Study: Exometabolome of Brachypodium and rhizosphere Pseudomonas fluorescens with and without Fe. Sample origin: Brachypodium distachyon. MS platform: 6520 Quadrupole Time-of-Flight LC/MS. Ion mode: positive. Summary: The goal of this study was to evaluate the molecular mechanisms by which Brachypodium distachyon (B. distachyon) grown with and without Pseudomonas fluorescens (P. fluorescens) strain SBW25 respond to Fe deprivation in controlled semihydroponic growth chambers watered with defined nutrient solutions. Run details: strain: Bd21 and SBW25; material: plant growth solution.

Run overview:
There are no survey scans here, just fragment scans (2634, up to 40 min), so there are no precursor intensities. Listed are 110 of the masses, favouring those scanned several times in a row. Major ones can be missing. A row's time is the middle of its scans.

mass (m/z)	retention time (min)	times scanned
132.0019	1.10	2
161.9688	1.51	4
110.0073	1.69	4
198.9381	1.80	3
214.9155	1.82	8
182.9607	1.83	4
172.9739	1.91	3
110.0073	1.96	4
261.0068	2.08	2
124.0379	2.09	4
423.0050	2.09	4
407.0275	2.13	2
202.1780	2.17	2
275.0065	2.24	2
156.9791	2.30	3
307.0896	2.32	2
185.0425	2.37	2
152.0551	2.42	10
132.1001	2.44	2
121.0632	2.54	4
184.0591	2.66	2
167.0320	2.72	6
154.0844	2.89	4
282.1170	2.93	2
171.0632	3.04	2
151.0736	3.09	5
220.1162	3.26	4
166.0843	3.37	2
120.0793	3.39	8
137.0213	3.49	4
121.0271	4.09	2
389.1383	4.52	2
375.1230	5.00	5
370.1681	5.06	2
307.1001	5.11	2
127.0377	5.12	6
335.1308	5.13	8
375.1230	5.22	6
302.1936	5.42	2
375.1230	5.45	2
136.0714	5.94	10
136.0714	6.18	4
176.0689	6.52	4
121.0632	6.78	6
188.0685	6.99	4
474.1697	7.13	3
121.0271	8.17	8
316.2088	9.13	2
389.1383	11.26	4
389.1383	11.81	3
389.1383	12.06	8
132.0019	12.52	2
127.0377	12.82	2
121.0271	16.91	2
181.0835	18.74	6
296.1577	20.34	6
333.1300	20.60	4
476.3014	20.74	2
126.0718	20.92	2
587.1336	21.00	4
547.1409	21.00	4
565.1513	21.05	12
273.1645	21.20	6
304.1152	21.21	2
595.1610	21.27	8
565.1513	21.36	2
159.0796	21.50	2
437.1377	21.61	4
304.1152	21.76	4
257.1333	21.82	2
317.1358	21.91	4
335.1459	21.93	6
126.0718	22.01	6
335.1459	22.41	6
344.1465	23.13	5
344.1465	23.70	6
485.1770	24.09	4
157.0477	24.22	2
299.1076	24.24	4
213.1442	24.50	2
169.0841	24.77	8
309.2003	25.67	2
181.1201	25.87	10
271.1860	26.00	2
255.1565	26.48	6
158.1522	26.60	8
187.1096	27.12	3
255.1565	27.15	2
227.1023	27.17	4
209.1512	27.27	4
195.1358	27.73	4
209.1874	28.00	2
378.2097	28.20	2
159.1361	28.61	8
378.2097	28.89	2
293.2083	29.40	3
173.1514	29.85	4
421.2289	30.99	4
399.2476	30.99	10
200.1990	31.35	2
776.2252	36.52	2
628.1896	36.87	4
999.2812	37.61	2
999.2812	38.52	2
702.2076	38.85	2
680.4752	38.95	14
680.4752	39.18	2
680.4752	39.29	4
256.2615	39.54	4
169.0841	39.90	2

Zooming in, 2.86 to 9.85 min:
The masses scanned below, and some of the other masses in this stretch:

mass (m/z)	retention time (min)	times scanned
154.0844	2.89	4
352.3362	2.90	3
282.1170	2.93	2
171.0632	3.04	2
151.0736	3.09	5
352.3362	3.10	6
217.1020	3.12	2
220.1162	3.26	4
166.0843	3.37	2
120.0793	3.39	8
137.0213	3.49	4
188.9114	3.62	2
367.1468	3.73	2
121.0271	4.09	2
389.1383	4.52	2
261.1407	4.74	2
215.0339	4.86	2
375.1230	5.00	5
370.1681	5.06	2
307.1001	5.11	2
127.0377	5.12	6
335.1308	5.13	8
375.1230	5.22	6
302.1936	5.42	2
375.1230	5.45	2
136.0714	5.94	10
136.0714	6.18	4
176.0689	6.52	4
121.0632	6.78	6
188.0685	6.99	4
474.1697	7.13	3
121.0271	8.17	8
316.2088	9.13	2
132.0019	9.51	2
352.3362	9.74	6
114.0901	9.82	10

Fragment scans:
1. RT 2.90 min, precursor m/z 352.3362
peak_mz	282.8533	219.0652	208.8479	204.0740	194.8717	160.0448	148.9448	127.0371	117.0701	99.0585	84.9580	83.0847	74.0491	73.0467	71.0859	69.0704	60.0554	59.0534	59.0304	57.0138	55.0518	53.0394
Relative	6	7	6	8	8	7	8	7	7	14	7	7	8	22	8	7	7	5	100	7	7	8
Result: Small ions: 83.0847 C6H11+, 71.0859 C5H11+. No confident formula. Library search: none.

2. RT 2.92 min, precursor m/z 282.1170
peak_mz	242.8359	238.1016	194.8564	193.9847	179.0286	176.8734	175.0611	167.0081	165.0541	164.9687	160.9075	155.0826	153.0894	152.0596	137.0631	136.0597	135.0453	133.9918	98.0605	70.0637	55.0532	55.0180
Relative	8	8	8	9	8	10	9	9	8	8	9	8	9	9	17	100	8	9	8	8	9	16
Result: Likely formula C11H15N5O4 ([M+H]+, ion C11H16N5O4+).
Peaks: 70.0637: C4H8N+; 55.0532: C4H7+; 55.0180: C3H3O+

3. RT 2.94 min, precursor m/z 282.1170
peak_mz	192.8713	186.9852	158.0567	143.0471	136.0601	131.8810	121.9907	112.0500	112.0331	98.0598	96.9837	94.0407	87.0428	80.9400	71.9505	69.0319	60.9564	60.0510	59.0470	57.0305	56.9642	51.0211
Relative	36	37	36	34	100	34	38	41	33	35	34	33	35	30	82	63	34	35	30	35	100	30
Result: Ion formula probably C11H16N5O4+. Much of the strong signal is not assigned to this ion.

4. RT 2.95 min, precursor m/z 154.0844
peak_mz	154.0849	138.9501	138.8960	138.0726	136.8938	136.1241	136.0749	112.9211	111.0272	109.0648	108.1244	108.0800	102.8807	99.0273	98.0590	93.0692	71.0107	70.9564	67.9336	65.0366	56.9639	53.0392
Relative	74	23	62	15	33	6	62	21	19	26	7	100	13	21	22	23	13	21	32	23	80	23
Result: Ion formula C8H12NO2+; adduct and structure open. Much of the strong signal is not assigned to this ion.

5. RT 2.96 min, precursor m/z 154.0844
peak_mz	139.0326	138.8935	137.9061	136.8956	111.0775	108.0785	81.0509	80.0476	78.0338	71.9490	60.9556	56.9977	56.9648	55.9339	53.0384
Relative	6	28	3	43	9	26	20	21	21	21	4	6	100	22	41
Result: Ion formula probably C8H12NO2+. This scan alone may not settle the call. Much of the strong signal is not assigned to this ion.

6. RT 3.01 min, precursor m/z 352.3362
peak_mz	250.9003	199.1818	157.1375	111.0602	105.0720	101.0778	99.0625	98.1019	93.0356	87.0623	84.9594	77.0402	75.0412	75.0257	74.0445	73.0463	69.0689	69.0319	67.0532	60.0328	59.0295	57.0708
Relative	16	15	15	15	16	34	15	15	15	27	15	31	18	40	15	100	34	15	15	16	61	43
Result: Small ions: 69.0689 C5H9+, 67.0532 C5H7+. No confident formula. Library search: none.

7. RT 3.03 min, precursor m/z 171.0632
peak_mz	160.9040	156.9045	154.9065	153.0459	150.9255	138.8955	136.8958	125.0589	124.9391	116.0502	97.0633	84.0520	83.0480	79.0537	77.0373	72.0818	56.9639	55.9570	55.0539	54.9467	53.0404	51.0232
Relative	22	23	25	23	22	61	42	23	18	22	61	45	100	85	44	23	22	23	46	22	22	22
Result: Ion formula probably C8H11O4+. Much of the strong signal is not assigned to this ion.

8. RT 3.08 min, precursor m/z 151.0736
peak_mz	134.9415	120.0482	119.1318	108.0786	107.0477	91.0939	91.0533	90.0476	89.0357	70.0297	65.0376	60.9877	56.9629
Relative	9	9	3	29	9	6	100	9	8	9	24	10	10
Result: Ion formula probably C9H11O2+.
Peaks: 107.0477: C7H7O+ (C2H4O lost); 91.0533: C7H7+ (C2H4O2 lost); 65.0376: C5H5+ (C4H6O2 lost)

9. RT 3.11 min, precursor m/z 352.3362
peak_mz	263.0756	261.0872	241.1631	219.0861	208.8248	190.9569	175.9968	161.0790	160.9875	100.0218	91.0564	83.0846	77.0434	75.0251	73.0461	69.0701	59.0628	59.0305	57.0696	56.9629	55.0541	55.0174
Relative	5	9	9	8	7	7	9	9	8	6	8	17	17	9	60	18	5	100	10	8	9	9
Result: Small ions: 83.0846 C6H11+, 69.0701 C5H9+, 57.0696 C4H9+, 55.0541 C4H7+, 55.0174 C3H3O+. No confident formula. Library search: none.

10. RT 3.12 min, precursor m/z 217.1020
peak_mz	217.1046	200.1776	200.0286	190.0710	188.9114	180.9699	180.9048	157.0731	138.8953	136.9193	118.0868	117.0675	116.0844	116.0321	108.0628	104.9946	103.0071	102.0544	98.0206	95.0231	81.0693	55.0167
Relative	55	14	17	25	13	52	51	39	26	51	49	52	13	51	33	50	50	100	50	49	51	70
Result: Small ions: 81.0693 C6H9+. No confident formula. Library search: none.

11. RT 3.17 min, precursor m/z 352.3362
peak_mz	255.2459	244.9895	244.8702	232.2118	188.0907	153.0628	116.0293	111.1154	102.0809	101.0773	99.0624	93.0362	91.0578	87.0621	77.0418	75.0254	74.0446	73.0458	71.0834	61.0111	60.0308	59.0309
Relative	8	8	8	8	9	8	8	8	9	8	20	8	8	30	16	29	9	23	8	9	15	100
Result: Small ions: 111.1154 C8H15+. No confident formula. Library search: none.

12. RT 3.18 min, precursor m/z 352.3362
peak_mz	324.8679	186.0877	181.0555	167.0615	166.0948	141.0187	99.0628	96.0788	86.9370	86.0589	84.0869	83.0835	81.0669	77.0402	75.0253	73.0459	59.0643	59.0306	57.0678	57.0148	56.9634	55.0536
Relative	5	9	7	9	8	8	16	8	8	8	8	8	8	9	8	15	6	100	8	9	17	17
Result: Small ions: 86.0589 C4H8NO+, 55.0536 C4H7+. No confident formula. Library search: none.

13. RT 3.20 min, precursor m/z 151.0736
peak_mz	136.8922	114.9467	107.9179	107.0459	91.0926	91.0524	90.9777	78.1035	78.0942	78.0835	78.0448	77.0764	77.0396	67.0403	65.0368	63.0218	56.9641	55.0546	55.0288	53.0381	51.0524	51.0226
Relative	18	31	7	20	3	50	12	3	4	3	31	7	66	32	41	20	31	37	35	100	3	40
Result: Likely formula C9H10O2 ([M+H]+, ion C9H11O2+).

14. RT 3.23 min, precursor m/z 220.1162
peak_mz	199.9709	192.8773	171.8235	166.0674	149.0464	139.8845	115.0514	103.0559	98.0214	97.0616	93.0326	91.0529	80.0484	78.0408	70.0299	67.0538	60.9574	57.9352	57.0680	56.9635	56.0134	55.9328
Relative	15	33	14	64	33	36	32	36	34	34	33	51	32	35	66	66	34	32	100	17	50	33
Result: Likely formula C9H17NO5 ([M+H]+, ion C9H18NO5+). Much of the strong signal is not assigned to this ion.

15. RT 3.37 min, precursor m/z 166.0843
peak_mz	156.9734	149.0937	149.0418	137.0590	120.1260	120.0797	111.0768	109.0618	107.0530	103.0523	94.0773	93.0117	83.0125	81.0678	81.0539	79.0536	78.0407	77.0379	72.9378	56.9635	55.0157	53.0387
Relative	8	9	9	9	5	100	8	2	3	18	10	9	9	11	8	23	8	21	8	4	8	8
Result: Likely formula C9H11NO2 ([M+H]+, ion C9H12NO2+).
Structure candidates for C9H11NO2 [M+H]+, most likely first: 0.19 Phenylalanine, NC(Cc1ccccc1)C(=O)O; 0.81 other
Peaks: 137.0590: C8H9O2+ (CH3N lost); 120.0797: C8H10N+ (CH2O2 lost); 83.0125: C4H3O2+ (C5H9N lost); 79.0536: C6H7+ (C3H5NO2 lost); 77.0379: C6H5+ (C3H7NO2 lost); 53.0387: C4H5+

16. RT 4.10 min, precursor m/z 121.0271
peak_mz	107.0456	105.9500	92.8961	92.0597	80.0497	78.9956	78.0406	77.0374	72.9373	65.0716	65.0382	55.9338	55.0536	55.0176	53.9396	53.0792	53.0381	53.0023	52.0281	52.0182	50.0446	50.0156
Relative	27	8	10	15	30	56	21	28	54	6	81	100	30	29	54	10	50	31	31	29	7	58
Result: Ion formula probably C7H5O2+. This scan alone may not settle the call. Much of the strong signal is not assigned to this ion.

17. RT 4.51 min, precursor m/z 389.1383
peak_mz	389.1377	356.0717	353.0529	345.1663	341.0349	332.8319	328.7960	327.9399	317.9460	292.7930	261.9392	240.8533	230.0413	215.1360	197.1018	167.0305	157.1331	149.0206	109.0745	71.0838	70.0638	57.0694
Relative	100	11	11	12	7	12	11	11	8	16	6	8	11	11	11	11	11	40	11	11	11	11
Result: Small ions: 157.1331 C8H17N2O+, 109.0745 C6H9N2+, 70.0638 C4H8N+, 57.0694 C4H9+. Often a marker: 70.0638 (proline immonium); isomers are possible. No confident formula. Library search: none.

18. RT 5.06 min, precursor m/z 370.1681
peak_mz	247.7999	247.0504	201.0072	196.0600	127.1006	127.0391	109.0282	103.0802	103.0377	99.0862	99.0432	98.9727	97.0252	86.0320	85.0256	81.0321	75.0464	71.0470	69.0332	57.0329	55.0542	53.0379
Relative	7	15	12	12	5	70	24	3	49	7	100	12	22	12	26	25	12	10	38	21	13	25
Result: Likely formula C14H24O10 ([M+NH4]+, ion C14H28NO10+).
Peaks: 196.0600: C9H10NO4+; 109.0282: C6H5O2+; 103.0377: C4H7O3+; 99.0432: C5H7O2+; 81.0321: C5H5O+; 69.0332: C4H5O+; 57.0329: C3H5O+; 55.0542: C4H7+; 53.0379: C4H5+

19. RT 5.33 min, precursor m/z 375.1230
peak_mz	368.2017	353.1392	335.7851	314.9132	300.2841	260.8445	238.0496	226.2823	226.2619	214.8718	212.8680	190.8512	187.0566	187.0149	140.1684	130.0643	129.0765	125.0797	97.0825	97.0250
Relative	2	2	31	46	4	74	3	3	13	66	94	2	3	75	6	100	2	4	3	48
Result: Ion formula probably C14H24NaO10+. This scan alone may not settle the call. Much of the strong signal is not assigned to this ion.

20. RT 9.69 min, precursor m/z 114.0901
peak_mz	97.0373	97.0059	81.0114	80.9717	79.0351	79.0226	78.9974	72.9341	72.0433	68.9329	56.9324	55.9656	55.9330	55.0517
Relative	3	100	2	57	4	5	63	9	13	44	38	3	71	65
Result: Ion formula probably C6H12NO+. Much of the strong signal is not assigned to this ion.

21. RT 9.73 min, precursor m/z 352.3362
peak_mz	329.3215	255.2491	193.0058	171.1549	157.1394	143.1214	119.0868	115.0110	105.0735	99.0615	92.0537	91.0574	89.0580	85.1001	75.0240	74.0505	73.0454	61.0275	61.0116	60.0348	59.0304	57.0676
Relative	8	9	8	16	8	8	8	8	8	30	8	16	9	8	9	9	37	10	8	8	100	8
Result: Small ions: 89.0580 C4H9O2+, 85.1001 C6H13+, 61.0275 C2H5O2+. No confident formula. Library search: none.

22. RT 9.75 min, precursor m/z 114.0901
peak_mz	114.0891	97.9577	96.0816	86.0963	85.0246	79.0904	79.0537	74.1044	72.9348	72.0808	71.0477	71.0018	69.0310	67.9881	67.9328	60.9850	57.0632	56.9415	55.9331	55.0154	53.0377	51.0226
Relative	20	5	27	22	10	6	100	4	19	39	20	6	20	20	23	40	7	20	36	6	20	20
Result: Ion formula C6H12NO+; adduct and structure open.
Structure candidates, most likely first: 0.24 Leucine, CC(C)CC(N)C(=O)O as [M+H-H2O]+; 0.05 4-imino-3-methylpentan-2-one, CC(=N)C(C)C(C)=O as [M+H]+; 0.71 other
Peaks: 114.0891: C6H12NO+ (precursor); 86.0963: C5H12N+ (CO lost); 79.0537: C6H7+ (H2O + NH3 lost); 72.0808: C4H10N+ (C2H2O lost); 71.0477: C4H7O+ (C2H5N lost); 53.0377: C4H5+ (C2H7NO lost); 51.0226: C4H3+

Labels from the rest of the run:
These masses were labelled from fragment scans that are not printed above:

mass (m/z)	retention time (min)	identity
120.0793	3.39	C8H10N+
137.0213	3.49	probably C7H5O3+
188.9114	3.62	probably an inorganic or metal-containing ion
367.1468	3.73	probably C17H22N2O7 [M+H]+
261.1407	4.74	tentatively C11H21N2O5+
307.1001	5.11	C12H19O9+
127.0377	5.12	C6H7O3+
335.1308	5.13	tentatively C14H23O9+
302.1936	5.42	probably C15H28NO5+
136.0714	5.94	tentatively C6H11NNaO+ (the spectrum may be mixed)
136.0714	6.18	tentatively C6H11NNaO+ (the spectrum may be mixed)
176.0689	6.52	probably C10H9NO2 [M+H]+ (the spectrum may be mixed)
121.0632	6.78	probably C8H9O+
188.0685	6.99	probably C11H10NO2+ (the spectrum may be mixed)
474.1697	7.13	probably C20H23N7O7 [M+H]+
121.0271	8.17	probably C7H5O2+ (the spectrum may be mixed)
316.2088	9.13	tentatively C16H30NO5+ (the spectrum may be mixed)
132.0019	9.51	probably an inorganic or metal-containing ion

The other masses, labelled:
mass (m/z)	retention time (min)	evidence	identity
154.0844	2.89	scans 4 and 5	probably C8H12NO2+ (the spectrum may be mixed)
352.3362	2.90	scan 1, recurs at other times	unassigned (perhaps background, or a peak's tail)
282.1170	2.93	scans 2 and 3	probably C11H15N5O4 [M+H]+
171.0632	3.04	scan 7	tentatively C8H11O4+ (the spectrum may be mixed)
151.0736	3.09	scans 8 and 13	probably C9H10O2 [M+H]+
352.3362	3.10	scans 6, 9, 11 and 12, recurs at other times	unassigned (perhaps background, or a peak's tail)
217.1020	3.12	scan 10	unassigned
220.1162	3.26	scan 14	probably C9H17NO5 [M+H]+ (the spectrum may be mixed)
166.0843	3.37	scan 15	probably C9H11NO2 [M+H]+
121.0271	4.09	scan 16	tentatively C7H5O2+ (the spectrum may be mixed)
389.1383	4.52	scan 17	unassigned
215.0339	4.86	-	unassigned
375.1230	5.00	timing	probably [M+Na]+ of the molecule that gives 370.1681 (C14H24O10)
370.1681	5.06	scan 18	probably C14H24O10 [M+NH4]+
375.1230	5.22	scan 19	tentatively C14H24NaO10+ (the spectrum may be mixed)
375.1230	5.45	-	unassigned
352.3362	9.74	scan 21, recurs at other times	unassigned (perhaps background, or a peak's tail)
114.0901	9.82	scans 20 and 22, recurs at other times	tentatively C6H12NO+ (the spectrum may be mixed) (perhaps background, or a peak's tail)

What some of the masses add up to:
- At 5.06 min, 2 masses probably come from one molecule, C14H24O10: 370.1681 [M+NH4]+ and 375.1230 [M+Na]+.